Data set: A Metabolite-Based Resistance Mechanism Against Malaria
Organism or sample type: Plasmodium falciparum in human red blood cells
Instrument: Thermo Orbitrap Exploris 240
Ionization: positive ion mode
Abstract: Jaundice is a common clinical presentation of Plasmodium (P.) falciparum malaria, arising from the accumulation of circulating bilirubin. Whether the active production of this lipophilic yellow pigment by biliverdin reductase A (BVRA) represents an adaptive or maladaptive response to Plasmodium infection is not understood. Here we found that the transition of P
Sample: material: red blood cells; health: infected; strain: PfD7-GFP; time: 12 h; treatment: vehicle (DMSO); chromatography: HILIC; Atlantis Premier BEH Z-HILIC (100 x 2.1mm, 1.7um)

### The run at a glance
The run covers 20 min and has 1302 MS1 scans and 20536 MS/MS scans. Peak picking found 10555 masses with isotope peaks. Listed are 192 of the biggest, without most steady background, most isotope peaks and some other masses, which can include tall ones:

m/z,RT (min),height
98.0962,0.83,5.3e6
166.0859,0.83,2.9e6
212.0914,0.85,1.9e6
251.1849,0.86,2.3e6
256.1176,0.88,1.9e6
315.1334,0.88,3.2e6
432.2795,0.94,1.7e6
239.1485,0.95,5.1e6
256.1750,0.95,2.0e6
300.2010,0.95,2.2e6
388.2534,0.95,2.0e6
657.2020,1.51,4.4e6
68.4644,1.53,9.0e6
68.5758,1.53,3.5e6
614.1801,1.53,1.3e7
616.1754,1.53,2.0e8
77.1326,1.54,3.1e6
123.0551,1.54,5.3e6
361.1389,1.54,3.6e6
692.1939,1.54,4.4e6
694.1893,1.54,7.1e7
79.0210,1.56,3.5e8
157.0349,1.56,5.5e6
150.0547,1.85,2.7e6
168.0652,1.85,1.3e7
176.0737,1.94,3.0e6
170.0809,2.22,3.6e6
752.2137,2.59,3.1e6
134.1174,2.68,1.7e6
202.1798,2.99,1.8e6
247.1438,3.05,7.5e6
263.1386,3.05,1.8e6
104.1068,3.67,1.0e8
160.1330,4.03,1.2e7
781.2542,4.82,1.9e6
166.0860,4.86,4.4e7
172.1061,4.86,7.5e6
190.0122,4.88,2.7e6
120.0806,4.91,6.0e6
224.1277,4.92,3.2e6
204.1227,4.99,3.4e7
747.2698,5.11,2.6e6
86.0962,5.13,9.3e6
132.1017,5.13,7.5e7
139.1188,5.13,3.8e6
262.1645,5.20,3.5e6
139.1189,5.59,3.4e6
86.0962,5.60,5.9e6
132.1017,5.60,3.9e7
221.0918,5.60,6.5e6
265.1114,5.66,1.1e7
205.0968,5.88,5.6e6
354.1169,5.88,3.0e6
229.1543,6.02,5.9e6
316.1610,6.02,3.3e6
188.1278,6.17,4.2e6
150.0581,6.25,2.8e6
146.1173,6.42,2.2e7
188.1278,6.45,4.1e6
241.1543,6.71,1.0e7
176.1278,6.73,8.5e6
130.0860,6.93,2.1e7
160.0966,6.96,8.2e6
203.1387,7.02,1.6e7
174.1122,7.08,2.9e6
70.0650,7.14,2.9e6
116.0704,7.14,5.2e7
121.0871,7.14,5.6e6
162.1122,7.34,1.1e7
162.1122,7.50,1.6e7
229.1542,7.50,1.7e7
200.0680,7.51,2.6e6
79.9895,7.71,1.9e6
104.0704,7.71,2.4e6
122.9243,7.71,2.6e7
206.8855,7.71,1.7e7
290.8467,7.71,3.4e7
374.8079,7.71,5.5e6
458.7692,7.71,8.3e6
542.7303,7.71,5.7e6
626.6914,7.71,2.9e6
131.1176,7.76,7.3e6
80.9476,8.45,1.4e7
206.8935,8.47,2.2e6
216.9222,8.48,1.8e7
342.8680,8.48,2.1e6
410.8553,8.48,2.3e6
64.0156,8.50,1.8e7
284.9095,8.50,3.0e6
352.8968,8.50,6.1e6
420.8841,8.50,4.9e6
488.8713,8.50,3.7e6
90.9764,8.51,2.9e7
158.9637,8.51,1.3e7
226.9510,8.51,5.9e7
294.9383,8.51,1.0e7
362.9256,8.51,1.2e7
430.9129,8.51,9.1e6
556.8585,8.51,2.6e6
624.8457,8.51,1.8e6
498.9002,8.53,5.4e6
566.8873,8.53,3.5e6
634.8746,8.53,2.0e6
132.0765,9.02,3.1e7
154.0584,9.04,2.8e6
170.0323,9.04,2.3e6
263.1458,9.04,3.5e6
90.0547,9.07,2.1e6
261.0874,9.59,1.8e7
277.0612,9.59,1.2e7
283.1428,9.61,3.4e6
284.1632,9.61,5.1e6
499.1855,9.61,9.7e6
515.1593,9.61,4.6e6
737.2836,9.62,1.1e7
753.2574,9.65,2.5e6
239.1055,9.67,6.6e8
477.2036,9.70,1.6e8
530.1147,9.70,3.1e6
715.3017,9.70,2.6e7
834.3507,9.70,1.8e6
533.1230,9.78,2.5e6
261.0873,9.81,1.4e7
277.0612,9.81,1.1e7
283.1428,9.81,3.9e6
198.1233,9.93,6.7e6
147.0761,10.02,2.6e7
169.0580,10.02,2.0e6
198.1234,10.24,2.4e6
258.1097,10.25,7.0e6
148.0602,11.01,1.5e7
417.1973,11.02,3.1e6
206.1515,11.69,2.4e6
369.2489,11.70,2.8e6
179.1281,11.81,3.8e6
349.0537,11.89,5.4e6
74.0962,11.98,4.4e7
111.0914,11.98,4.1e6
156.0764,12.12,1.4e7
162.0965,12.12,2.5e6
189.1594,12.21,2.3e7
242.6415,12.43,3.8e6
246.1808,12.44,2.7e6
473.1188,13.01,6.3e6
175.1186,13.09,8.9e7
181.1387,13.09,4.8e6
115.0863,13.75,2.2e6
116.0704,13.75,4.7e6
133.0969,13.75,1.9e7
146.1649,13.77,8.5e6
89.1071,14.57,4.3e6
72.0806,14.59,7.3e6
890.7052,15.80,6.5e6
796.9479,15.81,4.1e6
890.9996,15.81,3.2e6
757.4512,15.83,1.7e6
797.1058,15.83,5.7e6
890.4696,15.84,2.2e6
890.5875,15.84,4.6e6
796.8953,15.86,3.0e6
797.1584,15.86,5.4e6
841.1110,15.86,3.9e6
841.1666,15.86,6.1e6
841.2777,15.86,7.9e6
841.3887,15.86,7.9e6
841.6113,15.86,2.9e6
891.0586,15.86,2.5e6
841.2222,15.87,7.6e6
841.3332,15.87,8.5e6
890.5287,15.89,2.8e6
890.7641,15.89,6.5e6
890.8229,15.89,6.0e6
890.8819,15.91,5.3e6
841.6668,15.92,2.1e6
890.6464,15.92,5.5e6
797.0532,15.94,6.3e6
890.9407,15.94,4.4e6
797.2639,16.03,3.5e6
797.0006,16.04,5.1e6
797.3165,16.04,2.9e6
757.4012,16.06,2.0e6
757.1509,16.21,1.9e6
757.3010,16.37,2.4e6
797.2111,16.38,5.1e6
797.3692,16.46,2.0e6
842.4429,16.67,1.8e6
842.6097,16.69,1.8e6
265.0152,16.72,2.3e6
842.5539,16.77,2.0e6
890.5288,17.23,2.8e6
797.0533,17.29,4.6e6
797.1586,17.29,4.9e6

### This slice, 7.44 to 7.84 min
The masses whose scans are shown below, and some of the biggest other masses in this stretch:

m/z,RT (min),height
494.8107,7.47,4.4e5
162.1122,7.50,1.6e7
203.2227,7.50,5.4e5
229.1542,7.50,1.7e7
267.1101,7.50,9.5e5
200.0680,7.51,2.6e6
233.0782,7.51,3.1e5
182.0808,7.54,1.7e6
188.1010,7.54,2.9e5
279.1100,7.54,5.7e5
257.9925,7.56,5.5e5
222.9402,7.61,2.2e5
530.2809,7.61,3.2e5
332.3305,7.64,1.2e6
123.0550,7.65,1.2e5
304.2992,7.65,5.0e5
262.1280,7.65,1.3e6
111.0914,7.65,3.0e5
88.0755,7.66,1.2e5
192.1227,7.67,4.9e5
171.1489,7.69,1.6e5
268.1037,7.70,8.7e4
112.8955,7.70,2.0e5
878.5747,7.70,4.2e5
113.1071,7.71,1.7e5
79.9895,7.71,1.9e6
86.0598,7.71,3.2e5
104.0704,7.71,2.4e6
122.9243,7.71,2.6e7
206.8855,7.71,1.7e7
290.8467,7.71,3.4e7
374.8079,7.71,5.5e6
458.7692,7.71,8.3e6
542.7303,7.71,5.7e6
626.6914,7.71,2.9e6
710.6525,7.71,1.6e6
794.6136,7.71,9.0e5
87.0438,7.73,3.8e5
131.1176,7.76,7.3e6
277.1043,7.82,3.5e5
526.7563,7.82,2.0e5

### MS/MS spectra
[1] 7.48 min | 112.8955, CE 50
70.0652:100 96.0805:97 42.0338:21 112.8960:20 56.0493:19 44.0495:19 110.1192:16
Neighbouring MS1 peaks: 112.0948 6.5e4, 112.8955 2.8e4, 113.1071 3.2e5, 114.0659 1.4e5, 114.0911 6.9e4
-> No confident formula. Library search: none. The spectrum may be mixed.

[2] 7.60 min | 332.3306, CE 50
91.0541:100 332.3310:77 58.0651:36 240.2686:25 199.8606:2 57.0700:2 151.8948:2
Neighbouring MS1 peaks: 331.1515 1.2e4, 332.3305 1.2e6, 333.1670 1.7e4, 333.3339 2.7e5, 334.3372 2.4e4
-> Composition C23H42N+; not identified further. Likely class: Benzene and substituted derivatives.
Assigned peaks:
  58.0651 C3H8N+
  91.0541 C7H7+
  240.2686 C16H34N+ (loss of C7H8)
  332.3310 C23H42N+ (precursor)

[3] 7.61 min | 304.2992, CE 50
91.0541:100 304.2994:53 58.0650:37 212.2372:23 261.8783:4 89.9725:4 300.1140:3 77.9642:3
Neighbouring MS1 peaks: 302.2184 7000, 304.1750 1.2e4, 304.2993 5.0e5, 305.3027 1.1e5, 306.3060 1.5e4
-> Composition C21H38N+; not identified further. Likely class: Benzene and substituted derivatives.
Assigned peaks:
  58.0650 C3H8N+
  91.0541 C7H7+
  212.2372 C14H30N+ (loss of C7H8)
  304.2994 C21H38N+ (precursor)

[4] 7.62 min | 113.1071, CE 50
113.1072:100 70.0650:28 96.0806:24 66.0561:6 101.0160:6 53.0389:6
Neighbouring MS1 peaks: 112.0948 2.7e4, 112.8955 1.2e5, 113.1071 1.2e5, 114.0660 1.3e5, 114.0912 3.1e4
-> Likely formula C6H12N2 ([M+H]+, ion C6H13N2+).
Assigned peaks:
  53.0389 C4H5+ (loss of C2H8N2)
  70.0650 C4H8N+ (loss of C2H5N)
  96.0806 C6H10N+ (loss of NH3)
  113.1072 C6H13N2+ (precursor)

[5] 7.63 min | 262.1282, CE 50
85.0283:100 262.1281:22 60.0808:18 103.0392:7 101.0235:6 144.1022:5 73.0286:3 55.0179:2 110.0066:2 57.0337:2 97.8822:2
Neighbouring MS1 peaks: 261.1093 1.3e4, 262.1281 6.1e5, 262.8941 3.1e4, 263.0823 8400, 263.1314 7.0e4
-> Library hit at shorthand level: CAR 4:1;O2 | C11H19NO6 | [M+H]+. (acylcarnitine).
Assigned peaks:
  57.0337 C3H5O+
  60.0808 C3H10N+
  73.0286 C3H5O2+ (loss of C8H15NO4)
  85.0283 C4H5O2+ (loss of C7H15NO4)
  101.0235 C4H5O3+ (loss of C7H15NO3)
  103.0392 C4H7O3+ (loss of C7H13NO3)
  144.1022 C7H14NO2+ (loss of C4H6O4)
  262.1281 C11H20NO6+ (precursor)

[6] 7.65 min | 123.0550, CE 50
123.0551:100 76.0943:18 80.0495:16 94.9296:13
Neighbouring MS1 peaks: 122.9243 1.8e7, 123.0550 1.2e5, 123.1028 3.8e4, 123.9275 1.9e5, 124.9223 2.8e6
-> Ion formula probably C6H7N2O+. The spectrum may be mixed.

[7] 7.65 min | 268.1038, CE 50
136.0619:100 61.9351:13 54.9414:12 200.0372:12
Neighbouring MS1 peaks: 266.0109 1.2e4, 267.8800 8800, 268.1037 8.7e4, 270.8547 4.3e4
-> Composition C10H14N5O4+; not identified further.
Assigned peaks:
  136.0619 C5H6N5+ (loss of C5H8O4)
Chance of each structure for C10H13N5O4 [M+H]+:
  0.16 2-(hydroxymethyl)-5-(2-imino-1H-purin-9-yl)oxolane-3,4-diol, N=c1nc2c(c[nH]1)ncn2C1OC(CO)C(O)C1O
  0.06 Adenosine, Nc1ncnc2c1ncn2C1OC(CO)C(O)C1O
  0.05 2-(6-aminopurin-9-yl)oxane-3,4,5-triol, Nc1ncnc2c1ncn2C1OCC(O)C(O)C1O
  0.73 something else

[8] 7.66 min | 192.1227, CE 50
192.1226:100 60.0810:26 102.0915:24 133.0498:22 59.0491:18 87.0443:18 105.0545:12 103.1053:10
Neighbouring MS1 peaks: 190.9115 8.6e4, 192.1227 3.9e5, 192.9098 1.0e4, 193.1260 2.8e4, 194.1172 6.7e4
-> Composition C8H18NO4+; not identified further.
Assigned peaks:
  59.0491 C3H7O+ (loss of C5H11NO3)
  60.0810 C3H10N+ (loss of C5H8O4)
  87.0443 C4H7O2+ (loss of C4H11NO2)
  102.0915 C5H12NO+ (loss of C3H6O3)
  105.0545 C4H9O3+ (loss of C4H9NO)
  133.0498 C5H9O4+ (loss of C3H9N)
  192.1226 C8H18NO4+ (precursor)

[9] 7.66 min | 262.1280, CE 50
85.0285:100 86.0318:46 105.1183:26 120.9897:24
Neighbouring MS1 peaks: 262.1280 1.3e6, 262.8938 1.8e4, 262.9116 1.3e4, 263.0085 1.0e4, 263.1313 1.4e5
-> Ion formula probably C11H20NO6+.
Assigned peaks:
  85.0285 C4H5O2+ (loss of C7H15NO4)

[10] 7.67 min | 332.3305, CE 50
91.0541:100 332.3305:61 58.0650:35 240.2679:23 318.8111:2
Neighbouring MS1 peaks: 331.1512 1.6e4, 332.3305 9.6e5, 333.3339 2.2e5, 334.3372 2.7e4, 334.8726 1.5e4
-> [M]+ of C23H42N: Benzyl-dimethyl-tetradecylammonium, CCCCCCCCCCCCCC[N+](C)(C)Cc1ccccc1, or an isomer much like it. Likely class: Benzene and substituted derivatives.
Assigned peaks:
  58.0650 C3H8N+
  91.0541 C7H7+
  240.2679 C16H34N+ (loss of C7H8)
  332.3305 C23H42N+ (precursor)

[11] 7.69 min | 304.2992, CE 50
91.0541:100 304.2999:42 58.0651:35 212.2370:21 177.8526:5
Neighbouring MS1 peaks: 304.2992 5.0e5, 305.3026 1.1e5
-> [M]+ of C21H38N: Benzododecinium, CCCCCCCCCCCC[N+](C)(C)Cc1ccccc1, or an isomer much like it. Likely class: Benzene and substituted derivatives.
Assigned peaks:
  58.0651 C3H8N+
  91.0541 C7H7+
  212.2370 C14H30N+ (loss of C7H8)
  304.2999 C21H38N+ (precursor)

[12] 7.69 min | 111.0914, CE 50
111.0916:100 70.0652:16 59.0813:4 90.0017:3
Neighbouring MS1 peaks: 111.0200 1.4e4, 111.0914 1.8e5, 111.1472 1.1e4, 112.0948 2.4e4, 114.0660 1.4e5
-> Composition C6H11N2+; not identified further.
Assigned peaks:
  70.0652 C4H8N+ (loss of C2H3N)
  111.0916 C6H11N2+ (precursor)

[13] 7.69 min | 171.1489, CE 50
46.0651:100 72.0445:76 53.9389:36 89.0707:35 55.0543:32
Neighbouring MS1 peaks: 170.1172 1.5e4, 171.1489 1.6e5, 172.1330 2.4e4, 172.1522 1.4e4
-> Likely formula C9H18N2O ([M+H]+, ion C9H19N2O+). Likely class: Organic carbonic acids and derivatives.
Assigned peaks:
  46.0651 C2H8N+ (loss of C7H11NO)
  55.0543 C4H7+ (loss of C5H12N2O)
  72.0445 C3H6NO+ (loss of C6H13N)
  89.0707 C3H9N2O+ (loss of C6H10)
Chance of each structure for C9H18N2O [M+H]+:
  0.15 3-Cyclohexyl-1,1-dimethylurea, CN(C)C(=O)NC1CCCCC1
  0.85 something else

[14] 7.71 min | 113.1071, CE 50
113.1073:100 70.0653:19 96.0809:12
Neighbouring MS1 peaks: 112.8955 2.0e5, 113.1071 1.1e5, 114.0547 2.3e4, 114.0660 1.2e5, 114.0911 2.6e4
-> Likely formula C6H12N2 ([M+H]+, ion C6H13N2+).
Assigned peaks:
  70.0653 C4H8N+ (loss of C2H5N)
  96.0809 C6H10N+ (loss of NH3)
  113.1073 C6H13N2+ (precursor)

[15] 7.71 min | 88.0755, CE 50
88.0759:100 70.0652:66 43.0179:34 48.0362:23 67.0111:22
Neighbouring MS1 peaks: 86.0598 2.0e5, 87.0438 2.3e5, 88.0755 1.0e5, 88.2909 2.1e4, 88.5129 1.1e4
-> Composition C4H10NO+; not identified further. May be an in-source fragment.
Assigned peaks:
  43.0179 C2H3O+ (loss of C2H7N)
  70.0652 C4H8N+ (loss of H2O)
  88.0759 C4H10NO+ (precursor)

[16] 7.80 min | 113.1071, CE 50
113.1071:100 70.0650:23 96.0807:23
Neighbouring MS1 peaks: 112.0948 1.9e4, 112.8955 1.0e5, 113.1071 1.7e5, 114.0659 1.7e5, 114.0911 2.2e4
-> Composition C6H13N2+; not identified further.
Assigned peaks:
  70.0650 C4H8N+ (loss of C2H5N)
  96.0807 C6H10N+ (loss of NH3)
  113.1071 C6H13N2+ (precursor)
Chance of each structure for C6H12N2 [M+H]+:
  0.06 2,4,5-trimethyl-2,3-dihydro-1H-imidazole, CC1=C(C)NC(C)N1
  0.06 5,6-dimethyl-1,2,3,6-tetrahydropyrazine, CC1=NCCNC1C
  0.06 1,2,3,6,7,8-hexahydro-1,4-diazocine, C1=NCCNCCC1
  0.03 1-[(2R)-pyrrolidin-2-yl]ethanimine, CC(=N)C1CCCN1
  0.79 something else

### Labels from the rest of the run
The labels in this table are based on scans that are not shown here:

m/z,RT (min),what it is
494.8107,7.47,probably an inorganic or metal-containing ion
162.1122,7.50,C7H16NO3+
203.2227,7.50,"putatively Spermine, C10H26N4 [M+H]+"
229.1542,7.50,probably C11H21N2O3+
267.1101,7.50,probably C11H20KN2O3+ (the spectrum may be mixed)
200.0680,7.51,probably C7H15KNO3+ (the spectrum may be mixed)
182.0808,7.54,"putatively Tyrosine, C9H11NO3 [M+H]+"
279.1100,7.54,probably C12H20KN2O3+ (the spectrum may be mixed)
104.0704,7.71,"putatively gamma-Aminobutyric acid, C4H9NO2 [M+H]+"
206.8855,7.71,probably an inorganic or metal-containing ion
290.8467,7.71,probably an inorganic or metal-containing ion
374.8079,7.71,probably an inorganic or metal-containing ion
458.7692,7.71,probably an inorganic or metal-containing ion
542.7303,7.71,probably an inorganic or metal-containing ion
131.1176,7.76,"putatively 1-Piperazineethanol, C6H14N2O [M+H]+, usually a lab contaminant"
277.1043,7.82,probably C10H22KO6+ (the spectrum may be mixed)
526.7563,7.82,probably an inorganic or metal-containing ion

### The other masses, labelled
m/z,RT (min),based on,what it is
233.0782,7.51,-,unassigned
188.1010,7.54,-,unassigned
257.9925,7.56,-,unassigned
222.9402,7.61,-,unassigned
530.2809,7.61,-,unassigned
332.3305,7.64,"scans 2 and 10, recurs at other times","Benzyl-dimethyl-tetradecylammonium or an isomer, C23H42N [M]+, usually a lab contaminant (perhaps background, or a peak's tail)"
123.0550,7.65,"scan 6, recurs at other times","tentatively C6H7N2O+ (the spectrum may be mixed) (perhaps background, or a peak's tail)"
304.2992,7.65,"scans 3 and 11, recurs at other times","Benzododecinium or an isomer, C21H38N [M]+, usually a lab contaminant (perhaps background, or a peak's tail)"
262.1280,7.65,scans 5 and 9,"putatively CAR 4:1;O2, C11H19NO6 [M+H]+"
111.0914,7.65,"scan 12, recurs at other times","C6H11N2+ (perhaps background, or a peak's tail)"
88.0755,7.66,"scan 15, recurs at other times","C4H10NO+ (perhaps background, or a peak's tail)"
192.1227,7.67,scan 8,C8H18NO4+
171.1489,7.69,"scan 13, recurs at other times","probably C9H18N2O [M+H]+ (perhaps background, or a peak's tail)"
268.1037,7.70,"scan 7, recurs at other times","C10H14N5O4+ (perhaps background, or a peak's tail)"
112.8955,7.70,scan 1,unassigned
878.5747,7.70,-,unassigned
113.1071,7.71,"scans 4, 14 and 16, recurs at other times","probably C6H12N2 [M+H]+ (perhaps background, or a peak's tail)"
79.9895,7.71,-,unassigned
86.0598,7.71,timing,probably [M+H-H2O]+ of the molecule that gives 104.0704 (putatively gamma-Aminobutyric acid)
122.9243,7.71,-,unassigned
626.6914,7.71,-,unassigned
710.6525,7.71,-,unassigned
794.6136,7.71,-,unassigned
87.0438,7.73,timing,probably [M+H-NH3]+ of the molecule that gives 104.0704 (putatively gamma-Aminobutyric acid)

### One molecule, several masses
- At 7.71 min, 3 masses probably come from one molecule, putatively gamma-Aminobutyric acid (C4H9NO2): 104.0704 [M+H]+, 86.0598 [M+H-H2O]+ and 87.0438 [M+H-NH3]+.